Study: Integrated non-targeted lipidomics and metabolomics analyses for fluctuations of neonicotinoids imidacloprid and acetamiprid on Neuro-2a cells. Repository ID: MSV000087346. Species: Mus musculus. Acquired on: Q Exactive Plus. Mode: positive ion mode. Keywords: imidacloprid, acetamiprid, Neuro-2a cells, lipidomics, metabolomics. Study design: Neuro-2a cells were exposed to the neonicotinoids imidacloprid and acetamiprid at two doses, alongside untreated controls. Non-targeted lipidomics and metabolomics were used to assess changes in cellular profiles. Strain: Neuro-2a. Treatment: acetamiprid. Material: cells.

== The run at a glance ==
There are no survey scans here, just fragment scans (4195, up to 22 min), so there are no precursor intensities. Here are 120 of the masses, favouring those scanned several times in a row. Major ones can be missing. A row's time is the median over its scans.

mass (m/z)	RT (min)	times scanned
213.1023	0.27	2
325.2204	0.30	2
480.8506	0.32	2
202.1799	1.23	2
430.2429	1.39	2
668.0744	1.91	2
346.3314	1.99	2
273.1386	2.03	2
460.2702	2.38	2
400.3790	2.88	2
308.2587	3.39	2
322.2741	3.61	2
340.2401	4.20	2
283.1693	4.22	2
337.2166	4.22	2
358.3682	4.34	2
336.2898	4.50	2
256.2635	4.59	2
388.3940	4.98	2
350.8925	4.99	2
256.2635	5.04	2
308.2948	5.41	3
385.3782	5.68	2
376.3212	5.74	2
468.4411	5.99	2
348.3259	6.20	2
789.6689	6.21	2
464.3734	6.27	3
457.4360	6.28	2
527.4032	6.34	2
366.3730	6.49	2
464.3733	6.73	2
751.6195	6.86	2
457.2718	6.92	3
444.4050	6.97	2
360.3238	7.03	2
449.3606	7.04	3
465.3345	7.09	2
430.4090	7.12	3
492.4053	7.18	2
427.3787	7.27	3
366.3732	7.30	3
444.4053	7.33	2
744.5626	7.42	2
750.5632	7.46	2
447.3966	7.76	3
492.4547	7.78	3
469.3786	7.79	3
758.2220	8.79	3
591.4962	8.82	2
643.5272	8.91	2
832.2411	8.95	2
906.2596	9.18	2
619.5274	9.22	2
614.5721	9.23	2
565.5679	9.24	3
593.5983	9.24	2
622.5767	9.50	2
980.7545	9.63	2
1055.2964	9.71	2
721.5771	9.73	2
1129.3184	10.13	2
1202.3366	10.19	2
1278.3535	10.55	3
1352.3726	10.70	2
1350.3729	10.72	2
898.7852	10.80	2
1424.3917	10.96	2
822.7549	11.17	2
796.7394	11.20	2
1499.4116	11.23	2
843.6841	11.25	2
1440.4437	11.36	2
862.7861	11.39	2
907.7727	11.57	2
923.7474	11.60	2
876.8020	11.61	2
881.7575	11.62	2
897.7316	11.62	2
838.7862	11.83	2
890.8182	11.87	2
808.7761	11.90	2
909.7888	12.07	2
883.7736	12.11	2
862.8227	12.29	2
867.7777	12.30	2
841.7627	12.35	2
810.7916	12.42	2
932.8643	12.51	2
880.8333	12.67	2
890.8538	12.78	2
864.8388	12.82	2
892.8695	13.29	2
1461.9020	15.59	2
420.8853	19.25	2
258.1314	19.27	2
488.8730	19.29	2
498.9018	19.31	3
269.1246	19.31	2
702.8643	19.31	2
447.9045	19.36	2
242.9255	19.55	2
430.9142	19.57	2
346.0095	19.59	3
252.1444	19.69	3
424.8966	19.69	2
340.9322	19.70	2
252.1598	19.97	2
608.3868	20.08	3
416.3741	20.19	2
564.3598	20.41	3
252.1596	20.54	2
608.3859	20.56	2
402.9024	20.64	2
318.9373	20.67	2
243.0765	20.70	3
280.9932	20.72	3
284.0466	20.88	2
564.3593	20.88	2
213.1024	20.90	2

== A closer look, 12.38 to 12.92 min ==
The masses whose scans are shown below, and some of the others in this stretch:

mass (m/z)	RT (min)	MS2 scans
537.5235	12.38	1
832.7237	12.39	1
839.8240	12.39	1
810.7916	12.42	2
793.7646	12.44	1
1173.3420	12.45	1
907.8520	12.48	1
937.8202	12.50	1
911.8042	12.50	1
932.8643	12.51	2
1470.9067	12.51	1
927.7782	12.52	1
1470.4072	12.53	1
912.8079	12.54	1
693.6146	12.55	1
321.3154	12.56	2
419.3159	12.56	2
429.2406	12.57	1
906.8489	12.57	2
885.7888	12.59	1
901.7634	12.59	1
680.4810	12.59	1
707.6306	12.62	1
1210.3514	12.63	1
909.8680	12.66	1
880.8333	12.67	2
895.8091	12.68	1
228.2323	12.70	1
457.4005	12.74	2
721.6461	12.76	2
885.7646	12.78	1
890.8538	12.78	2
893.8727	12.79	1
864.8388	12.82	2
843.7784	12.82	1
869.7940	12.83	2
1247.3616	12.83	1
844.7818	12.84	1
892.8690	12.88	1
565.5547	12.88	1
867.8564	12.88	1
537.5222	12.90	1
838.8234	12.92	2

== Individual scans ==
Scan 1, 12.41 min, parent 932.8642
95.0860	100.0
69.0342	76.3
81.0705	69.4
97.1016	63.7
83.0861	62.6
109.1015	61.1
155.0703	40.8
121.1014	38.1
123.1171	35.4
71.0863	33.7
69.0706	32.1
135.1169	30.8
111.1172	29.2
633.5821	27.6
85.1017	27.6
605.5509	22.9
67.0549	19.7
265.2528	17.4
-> triacylglycerol; TG 56:2; C59H110O6; [M+NH4]+.
Annotated peaks: 67.0549: C5H7+; 69.0342: C4H5O+; 69.0706: C5H9+; 71.0863: C5H11+; 81.0705: C6H9+; 83.0861: C6H11+; 85.1017: C6H13+; 95.0860: C7H11+; 97.1016: C7H13+; 109.1015: C8H13+; 111.1172: C8H15+; 121.1014: C9H13+; 135.1169: C10H15+; 155.0703: C8H11O3+; 265.2528: C18H33O+; 605.5509: C39H73O4+; 633.5821: C41H77O4+

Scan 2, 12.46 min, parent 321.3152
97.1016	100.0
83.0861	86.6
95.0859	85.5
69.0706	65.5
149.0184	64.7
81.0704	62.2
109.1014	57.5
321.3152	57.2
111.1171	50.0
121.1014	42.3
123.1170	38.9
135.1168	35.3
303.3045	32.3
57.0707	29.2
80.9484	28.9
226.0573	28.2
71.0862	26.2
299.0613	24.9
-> Ion C22H41O+, likely [M+H-H2O]+ of C22H42O2; structure open. Estimated probability 0.83.
Annotated peaks: 57.0707: C4H9+; 69.0706: C5H9+; 71.0862: C5H11+; 81.0704: C6H9+; 83.0861: C6H11+; 95.0859: C7H11+; 97.1016: C7H13+; 109.1014: C8H13+; 111.1171: C8H15+; 121.1014: C9H13+; 135.1168: C10H15+ (loss of C12H26O); 321.3152: C22H41O+ (precursor)

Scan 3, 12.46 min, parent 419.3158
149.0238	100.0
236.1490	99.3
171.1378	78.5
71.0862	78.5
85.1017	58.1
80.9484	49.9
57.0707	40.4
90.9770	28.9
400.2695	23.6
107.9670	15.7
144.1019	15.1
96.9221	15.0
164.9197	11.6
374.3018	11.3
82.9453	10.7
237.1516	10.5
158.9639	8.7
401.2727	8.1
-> Low-mass fragments fit 144.1019 C7H14NO2+, 85.1017 C6H13+, 71.0862 C5H11+. Formula: undetermined. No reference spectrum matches.

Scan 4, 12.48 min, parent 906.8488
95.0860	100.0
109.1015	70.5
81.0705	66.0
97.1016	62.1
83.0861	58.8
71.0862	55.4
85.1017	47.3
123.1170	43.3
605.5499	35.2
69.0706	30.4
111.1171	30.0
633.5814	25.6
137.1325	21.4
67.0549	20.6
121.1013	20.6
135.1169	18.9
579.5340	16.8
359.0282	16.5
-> Level 3: TG 54:1 | C57H108O6 | [M+NH4]+.
Annotated peaks: 67.0549: C5H7+; 69.0706: C5H9+; 71.0862: C5H11+; 81.0705: C6H9+; 83.0861: C6H11+; 85.1017: C6H13+; 95.0860: C7H11+; 97.1016: C7H13+; 109.1015: C8H13+; 111.1171: C8H15+; 121.1013: C9H13+; 135.1169: C10H15+; 137.1325: C10H17+; 633.5814: C41H77O4+

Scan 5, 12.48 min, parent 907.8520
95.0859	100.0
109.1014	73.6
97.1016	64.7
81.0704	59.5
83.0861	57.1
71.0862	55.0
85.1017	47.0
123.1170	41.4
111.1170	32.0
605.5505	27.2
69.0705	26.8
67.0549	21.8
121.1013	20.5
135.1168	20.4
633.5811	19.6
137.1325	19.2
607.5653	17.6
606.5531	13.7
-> Ion formula probably C57H112NO6+.

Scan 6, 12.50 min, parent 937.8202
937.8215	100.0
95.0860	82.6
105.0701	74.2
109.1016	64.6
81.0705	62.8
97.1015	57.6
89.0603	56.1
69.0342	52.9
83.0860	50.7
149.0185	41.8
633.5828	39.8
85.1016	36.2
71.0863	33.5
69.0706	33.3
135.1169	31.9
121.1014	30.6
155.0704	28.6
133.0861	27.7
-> Elutes with scan 1, and the two masses fit one molecule, C59H110O6, as [M+NH4]+ there and [M+Na]+ here. So this ion is probably C59H110NaO6+.
Annotated peaks: 69.0342: C4H5O+; 69.0706: C5H9+; 71.0863: C5H11+; 81.0705: C6H9+; 83.0860: C6H11+; 85.1016: C6H13+; 95.0860: C7H11+; 97.1015: C7H13+; 105.0701: C8H9+; 109.1016: C8H13+; 121.1014: C9H13+; 135.1169: C10H15+; 155.0704: C8H11O3+; 937.8215: C59H110NaO6+ (precursor)

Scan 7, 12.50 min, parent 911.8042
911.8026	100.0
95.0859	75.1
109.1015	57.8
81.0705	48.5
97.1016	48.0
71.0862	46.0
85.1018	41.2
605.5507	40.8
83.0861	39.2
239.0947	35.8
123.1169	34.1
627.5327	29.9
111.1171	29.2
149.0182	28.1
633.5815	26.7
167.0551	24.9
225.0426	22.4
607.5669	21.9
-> Appears at about the same time as scan 4, and together they fit one molecule, C57H108O6, as [M+NH4]+ there and [M+Na]+ here. So this ion is probably C57H108NaO6+.
Annotated peaks: 71.0862: C5H11+; 81.0705: C6H9+; 83.0861: C6H11+; 85.1018: C6H13+; 95.0859: C7H11+; 97.1016: C7H13+; 109.1015: C8H13+; 111.1171: C8H15+; 167.0551: C5H11O6+; 627.5327: C39H72NaO4+; 911.8026: C57H108NaO6+ (precursor)

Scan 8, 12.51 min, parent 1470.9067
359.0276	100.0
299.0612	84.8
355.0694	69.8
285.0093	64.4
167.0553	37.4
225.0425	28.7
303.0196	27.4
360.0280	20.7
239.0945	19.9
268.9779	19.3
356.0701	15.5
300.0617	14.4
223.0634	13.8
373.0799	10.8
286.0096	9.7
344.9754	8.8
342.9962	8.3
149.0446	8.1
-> Likely siloxane background ion. Estimated probability 0.95.

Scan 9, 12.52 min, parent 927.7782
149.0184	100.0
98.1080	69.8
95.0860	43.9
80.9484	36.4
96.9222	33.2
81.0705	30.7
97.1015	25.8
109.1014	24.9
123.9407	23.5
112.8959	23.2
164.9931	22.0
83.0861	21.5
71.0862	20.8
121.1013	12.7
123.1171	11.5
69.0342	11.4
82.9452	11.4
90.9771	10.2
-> Comes out with scan 4, and together they fit one molecule, C57H108O6, as [M+NH4]+ there and [M+K]+ here. The ion is then C57H108KO6+.

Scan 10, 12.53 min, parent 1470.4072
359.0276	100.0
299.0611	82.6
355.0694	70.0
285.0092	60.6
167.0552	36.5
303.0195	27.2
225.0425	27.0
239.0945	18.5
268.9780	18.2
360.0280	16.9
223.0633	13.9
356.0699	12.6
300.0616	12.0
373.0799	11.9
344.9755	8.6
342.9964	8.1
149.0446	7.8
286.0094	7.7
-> Likely siloxane background ion. Estimated probability 0.95.

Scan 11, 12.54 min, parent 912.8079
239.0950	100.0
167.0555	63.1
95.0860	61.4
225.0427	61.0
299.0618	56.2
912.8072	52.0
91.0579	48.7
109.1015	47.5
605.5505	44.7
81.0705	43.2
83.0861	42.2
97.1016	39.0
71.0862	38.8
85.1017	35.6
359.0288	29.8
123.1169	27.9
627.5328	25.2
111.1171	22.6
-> Ion formula probably C57H108NaO6+. What was isolated is the M+1 isotope of that ion. Estimated probability 0.69.

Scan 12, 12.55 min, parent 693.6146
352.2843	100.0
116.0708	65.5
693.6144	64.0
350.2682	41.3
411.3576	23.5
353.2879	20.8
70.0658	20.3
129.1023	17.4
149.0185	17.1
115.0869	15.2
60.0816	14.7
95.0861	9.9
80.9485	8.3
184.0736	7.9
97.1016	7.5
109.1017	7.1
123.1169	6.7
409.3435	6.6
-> Low-mass fragments fit 129.1023 C6H13N2O+, 116.0708 C5H10NO2+, 115.0869 C5H11N2O+, 109.1017 C8H13+, 97.1016 C7H13+, 95.0861 C7H11+, 70.0658 C4H8N+. Possible markers: 70.0658 (proline immonium). Formula: undetermined. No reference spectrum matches.

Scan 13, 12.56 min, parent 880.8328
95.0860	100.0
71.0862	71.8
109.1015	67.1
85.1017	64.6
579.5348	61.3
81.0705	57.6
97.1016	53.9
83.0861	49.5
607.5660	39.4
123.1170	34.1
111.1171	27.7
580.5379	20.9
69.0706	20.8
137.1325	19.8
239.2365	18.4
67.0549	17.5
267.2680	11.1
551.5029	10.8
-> [M+NH4]+ of TG 52:0, C55H106O6 (rule-based lipid annotation). Sum composition; the individual chains are not resolved.
Annotated peaks: 67.0549: C5H7+; 69.0706: C5H9+; 71.0862: C5H11+; 81.0705: C6H9+; 83.0861: C6H11+; 85.1017: C6H13+; 95.0860: C7H11+; 97.1016: C7H13+; 109.1015: C8H13+; 111.1171: C8H15+; 137.1325: C10H17+; 579.5348: C37H71O4+; 607.5660: C39H75O4+

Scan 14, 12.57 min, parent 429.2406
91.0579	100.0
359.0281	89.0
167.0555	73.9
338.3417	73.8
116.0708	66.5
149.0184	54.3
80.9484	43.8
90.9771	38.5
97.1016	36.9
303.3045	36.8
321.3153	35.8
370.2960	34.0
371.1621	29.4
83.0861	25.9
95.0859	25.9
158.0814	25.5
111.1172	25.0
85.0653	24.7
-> Low-mass fragments fit 158.0814 C7H12NO3+, 116.0708 C5H10NO2+, 111.1172 C8H15+, 97.1016 C7H13+, 95.0859 C7H11+, 85.0653 C5H9O+, 83.0861 C6H11+. Formula: undetermined. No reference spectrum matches.

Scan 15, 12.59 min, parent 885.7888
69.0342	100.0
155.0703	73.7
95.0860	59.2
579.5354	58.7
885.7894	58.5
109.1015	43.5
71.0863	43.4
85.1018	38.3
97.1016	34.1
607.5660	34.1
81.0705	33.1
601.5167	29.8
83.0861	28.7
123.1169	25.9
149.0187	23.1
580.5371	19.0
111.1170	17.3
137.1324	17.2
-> Appears at about the same time as scan 13, and the two masses fit one molecule, C55H106O6, as [M+NH4]+ there and [M+Na]+ here. That would make the ion C55H106NaO6+.
Annotated peaks: 69.0342: C4H5O+; 71.0863: C5H11+; 81.0705: C6H9+; 83.0861: C6H11+; 85.1018: C6H13+; 95.0860: C7H11+; 97.1016: C7H13+; 109.1015: C8H13+; 111.1170: C8H15+; 137.1324: C10H17+; 155.0703: C8H11O3+; 601.5167: C37H70NaO4+; 885.7894: C55H106NaO6+ (precursor)

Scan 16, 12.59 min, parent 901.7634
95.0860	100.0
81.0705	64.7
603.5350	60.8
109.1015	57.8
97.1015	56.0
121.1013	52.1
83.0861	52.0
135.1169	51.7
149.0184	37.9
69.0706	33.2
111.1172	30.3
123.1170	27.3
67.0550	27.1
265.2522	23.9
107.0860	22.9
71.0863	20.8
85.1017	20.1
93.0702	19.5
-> Comes out with scan 13, and the two masses fit one molecule, C55H106O6, as [M+NH4]+ there and [M+K]+ here. That would make the ion C55H106KO6+.
Annotated peaks: 67.0550: C5H7+; 69.0706: C5H9+; 71.0863: C5H11+; 81.0705: C6H9+; 83.0861: C6H11+; 85.1017: C6H13+; 93.0702: C7H9+; 95.0860: C7H11+; 97.1015: C7H13+; 107.0860: C8H11+; 109.1015: C8H13+; 111.1172: C8H15+; 121.1013: C9H13+; 135.1169: C10H15+; 603.5350: C39H71O4+

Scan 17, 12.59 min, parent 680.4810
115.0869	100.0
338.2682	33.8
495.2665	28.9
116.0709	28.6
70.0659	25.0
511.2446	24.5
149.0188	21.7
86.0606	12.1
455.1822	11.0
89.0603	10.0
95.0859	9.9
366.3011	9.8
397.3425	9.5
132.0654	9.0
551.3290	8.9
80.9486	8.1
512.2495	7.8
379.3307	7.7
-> Ion formula probably C42H67NO4P+. Another ion of the same compound would help confirm this.

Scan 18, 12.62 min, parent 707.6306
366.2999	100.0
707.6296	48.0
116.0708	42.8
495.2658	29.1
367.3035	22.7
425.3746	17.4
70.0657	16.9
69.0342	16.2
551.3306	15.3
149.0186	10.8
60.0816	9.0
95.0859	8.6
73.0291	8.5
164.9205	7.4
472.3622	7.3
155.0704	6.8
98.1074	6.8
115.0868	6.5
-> Low-mass fragments fit 155.0704 C8H11O3+, 116.0708 C5H10NO2+, 115.0868 C5H11N2O+, 95.0859 C7H11+, 73.0291 C3H5O2+, 70.0657 C4H8N+, 69.0342 C4H5O+. Possible markers: 70.0657 (proline immonium). Formula: undetermined. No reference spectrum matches.

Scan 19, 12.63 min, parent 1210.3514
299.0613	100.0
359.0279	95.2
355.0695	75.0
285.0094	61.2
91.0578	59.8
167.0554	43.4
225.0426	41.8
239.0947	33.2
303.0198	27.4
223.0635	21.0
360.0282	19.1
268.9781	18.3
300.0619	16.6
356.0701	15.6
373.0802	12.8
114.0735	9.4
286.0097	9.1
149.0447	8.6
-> Likely siloxane background ion. Estimated probability 0.95.

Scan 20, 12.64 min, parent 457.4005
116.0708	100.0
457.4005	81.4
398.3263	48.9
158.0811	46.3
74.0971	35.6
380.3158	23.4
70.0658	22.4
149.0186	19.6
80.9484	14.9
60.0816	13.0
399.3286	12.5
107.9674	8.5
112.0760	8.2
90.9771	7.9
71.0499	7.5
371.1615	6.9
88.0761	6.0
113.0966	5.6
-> Low-mass fragments fit 116.0708 C5H10NO2+, 113.0966 C7H13O+, 112.0760 C6H10NO+, 88.0761 C4H10NO+, 74.0971 C4H12N+, 70.0658 C4H8N+. Possible markers: 70.0658 (proline immonium). Ranked ion formulas (unconfirmed): C26H53N2O4+ 0.41. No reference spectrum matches.

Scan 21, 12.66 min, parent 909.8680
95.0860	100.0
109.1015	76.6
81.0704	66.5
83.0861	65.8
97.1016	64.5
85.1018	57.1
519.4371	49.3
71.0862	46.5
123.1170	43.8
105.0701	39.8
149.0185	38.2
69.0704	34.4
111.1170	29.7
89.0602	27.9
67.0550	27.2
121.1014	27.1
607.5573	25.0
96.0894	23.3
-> Ion formula probably C57H114NO6+. Estimated probability 0.88. Likely class: Glycerolipids. What was isolated is the M+1 isotope of that ion.

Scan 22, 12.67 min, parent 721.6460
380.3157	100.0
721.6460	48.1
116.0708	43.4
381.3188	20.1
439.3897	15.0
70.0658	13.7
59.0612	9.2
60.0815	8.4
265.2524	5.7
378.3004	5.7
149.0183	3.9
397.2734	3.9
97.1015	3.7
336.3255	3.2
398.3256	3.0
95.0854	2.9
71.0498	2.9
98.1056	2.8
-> Low-mass fragments fit 116.0708 C5H10NO2+, 70.0658 C4H8N+. Formula: undetermined. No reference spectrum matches.

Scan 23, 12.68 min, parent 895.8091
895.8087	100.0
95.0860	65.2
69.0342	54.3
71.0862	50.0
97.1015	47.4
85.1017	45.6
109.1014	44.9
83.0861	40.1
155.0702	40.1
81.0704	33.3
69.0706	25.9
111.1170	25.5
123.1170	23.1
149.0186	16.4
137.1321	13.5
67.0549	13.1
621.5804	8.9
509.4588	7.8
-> Ion formula probably C57H108NaO5+.
Annotated peaks: 67.0549: C5H7+; 69.0342: C4H5O+; 69.0706: C5H9+; 71.0862: C5H11+; 81.0704: C6H9+; 83.0861: C6H11+; 85.1017: C6H13+; 95.0860: C7H11+; 97.1015: C7H13+; 109.1014: C8H13+; 111.1170: C8H15+; 137.1321: C10H17+; 155.0702: C8H11O3+; 509.4588: C32H61O4+; 621.5804: C38H78NaO4+; 895.8087: C57H108NaO5+ (precursor)

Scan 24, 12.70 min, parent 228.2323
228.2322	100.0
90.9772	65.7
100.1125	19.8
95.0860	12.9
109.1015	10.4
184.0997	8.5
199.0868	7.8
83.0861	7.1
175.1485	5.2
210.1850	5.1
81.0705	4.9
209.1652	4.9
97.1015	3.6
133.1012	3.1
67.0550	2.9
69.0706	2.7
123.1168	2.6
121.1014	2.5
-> Ion formula probably C14H30NO+. The call may need more than this one scan.

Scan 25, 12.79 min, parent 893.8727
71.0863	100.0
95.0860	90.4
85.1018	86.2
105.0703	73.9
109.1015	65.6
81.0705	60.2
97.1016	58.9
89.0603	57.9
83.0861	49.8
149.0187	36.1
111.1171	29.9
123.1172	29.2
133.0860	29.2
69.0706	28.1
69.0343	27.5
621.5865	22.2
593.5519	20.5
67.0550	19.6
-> Low-mass fragments fit 133.0860 C6H13O3+, 111.1171 C8H15+, 109.1015 C8H13+, 105.0703 C8H9+, 97.1016 C7H13+, 95.0860 C7H11+, 89.0603 C4H9O2+, 85.1018 C6H13+, 83.0861 C6H11+, 81.0705 C6H9+, 71.0863 C5H11+, 69.0706 C5H9+, 69.0343 C4H5O+. Possible markers: 133.0860 (polyethylene glycol unit), 89.0603 (polyethylene glycol unit). Formula: undetermined. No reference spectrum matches.

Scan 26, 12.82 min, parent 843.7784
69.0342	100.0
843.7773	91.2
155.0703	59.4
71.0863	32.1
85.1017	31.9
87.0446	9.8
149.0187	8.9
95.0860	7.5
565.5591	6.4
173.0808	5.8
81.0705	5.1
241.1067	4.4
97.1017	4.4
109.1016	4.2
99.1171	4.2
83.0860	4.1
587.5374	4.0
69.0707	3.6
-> Ion formula probably C53H104NaO5+.
Annotated peaks: 69.0342: C4H5O+; 71.0863: C5H11+; 81.0705: C6H9+; 83.0860: C6H11+; 85.1017: C6H13+; 87.0446: C4H7O2+; 95.0860: C7H11+; 97.1017: C7H13+; 99.1171: C7H15+; 109.1016: C8H13+; 155.0703: C8H11O3+; 173.0808: C8H13O4+; 565.5591: C37H73O3+; 587.5374: C37H72NaO3+; 843.7773: C53H104NaO5+ (precursor)

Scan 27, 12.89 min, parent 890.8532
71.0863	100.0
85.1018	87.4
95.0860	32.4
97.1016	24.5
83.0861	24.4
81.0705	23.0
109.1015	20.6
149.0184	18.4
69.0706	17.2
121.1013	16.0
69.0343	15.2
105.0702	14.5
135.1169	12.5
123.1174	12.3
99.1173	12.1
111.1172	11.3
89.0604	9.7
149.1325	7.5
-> Ion formula probably C57H112NO5+.
Annotated peaks: 69.0343: C4H5O+; 69.0706: C5H9+; 71.0863: C5H11+; 81.0705: C6H9+; 83.0861: C6H11+; 85.1018: C6H13+; 95.0860: C7H11+; 97.1016: C7H13+; 99.1173: C7H15+; 105.0702: C8H9+; 109.1015: C8H13+; 111.1172: C8H15+; 121.1013: C9H13+; 135.1169: C10H15+; 149.1325: C11H17+

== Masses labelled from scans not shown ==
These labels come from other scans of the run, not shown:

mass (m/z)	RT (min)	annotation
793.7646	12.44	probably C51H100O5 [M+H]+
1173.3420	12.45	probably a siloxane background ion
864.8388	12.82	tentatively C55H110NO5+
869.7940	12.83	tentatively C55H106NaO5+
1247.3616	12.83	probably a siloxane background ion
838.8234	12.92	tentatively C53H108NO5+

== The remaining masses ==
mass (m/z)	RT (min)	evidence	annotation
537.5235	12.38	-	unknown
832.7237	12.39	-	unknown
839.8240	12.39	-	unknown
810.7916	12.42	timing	probably [M+NH4]+ of the molecule that gives 793.7646 (C51H100O5)
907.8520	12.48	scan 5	perhaps an isotope peak of C57H112NO6+
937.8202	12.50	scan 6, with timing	probably [M+Na]+ of the molecule that gives 932.8643 (TG 56:2)
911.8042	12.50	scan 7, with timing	probably [M+Na]+ of the molecule that gives 906.8489 (TG 54:1)
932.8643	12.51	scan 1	TG 56:2, C59H110O6 [M+NH4]+
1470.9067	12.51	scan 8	probably a siloxane background ion
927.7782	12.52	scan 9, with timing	probably [M+K]+ of the molecule that gives 906.8489 (TG 54:1)
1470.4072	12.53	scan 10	probably a siloxane background ion
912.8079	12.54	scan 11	perhaps an isotope peak of C57H108NaO6+
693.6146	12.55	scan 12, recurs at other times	unknown (perhaps background, or a peak's tail)
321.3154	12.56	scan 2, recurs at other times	probably C22H42O2 [M+H-H2O]+ (perhaps background, or a peak's tail)
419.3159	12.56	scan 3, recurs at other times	unknown (perhaps background, or a peak's tail)
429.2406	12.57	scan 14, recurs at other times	unknown (perhaps background, or a peak's tail)
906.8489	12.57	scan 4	TG 54:1, C57H108O6 [M+NH4]+
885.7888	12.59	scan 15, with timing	probably [M+Na]+ of the molecule that gives 880.8333 (TG 52:0)
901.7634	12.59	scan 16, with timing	probably [M+K]+ of the molecule that gives 880.8333 (TG 52:0)
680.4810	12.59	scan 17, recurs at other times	tentatively C42H67NO4P+ (perhaps background, or a peak's tail)
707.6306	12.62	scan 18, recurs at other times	unknown (perhaps background, or a peak's tail)
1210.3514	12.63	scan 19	probably a siloxane background ion
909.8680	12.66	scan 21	perhaps an isotope peak of C57H114NO6+
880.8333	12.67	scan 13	TG 52:0, C55H106O6 [M+NH4]+
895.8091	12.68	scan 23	tentatively C57H108NaO5+
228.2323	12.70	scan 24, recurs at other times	tentatively C14H30NO+ (perhaps background, or a peak's tail)
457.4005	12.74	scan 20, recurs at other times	unknown (perhaps background, or a peak's tail)
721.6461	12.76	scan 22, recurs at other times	unknown (perhaps background, or a peak's tail)
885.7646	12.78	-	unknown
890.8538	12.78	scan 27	tentatively C57H112NO5+
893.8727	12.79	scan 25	unknown
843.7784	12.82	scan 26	tentatively C53H104NaO5+
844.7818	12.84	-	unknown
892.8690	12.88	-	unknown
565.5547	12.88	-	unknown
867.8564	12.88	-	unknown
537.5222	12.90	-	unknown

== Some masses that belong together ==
- At 12.44 min, 2 masses probably come from one molecule, C51H100O5: 793.7646 [M+H]+ and 810.7916 [M+NH4]+.
- At 12.51 min, 2 masses probably come from one molecule, TG 56:2 (C59H110O6): 932.8643 [M+NH4]+ and 937.8202 [M+Na]+.
- At 12.57 min, 3 masses probably come from one molecule, TG 54:1 (C57H108O6): 906.8489 [M+NH4]+, 911.8042 [M+Na]+ and 927.7782 [M+K]+.
- At 12.67 min, 3 masses probably come from one molecule, TG 52:0 (C55H106O6): 880.8333 [M+NH4]+, 885.7888 [M+Na]+ and 901.7634 [M+K]+.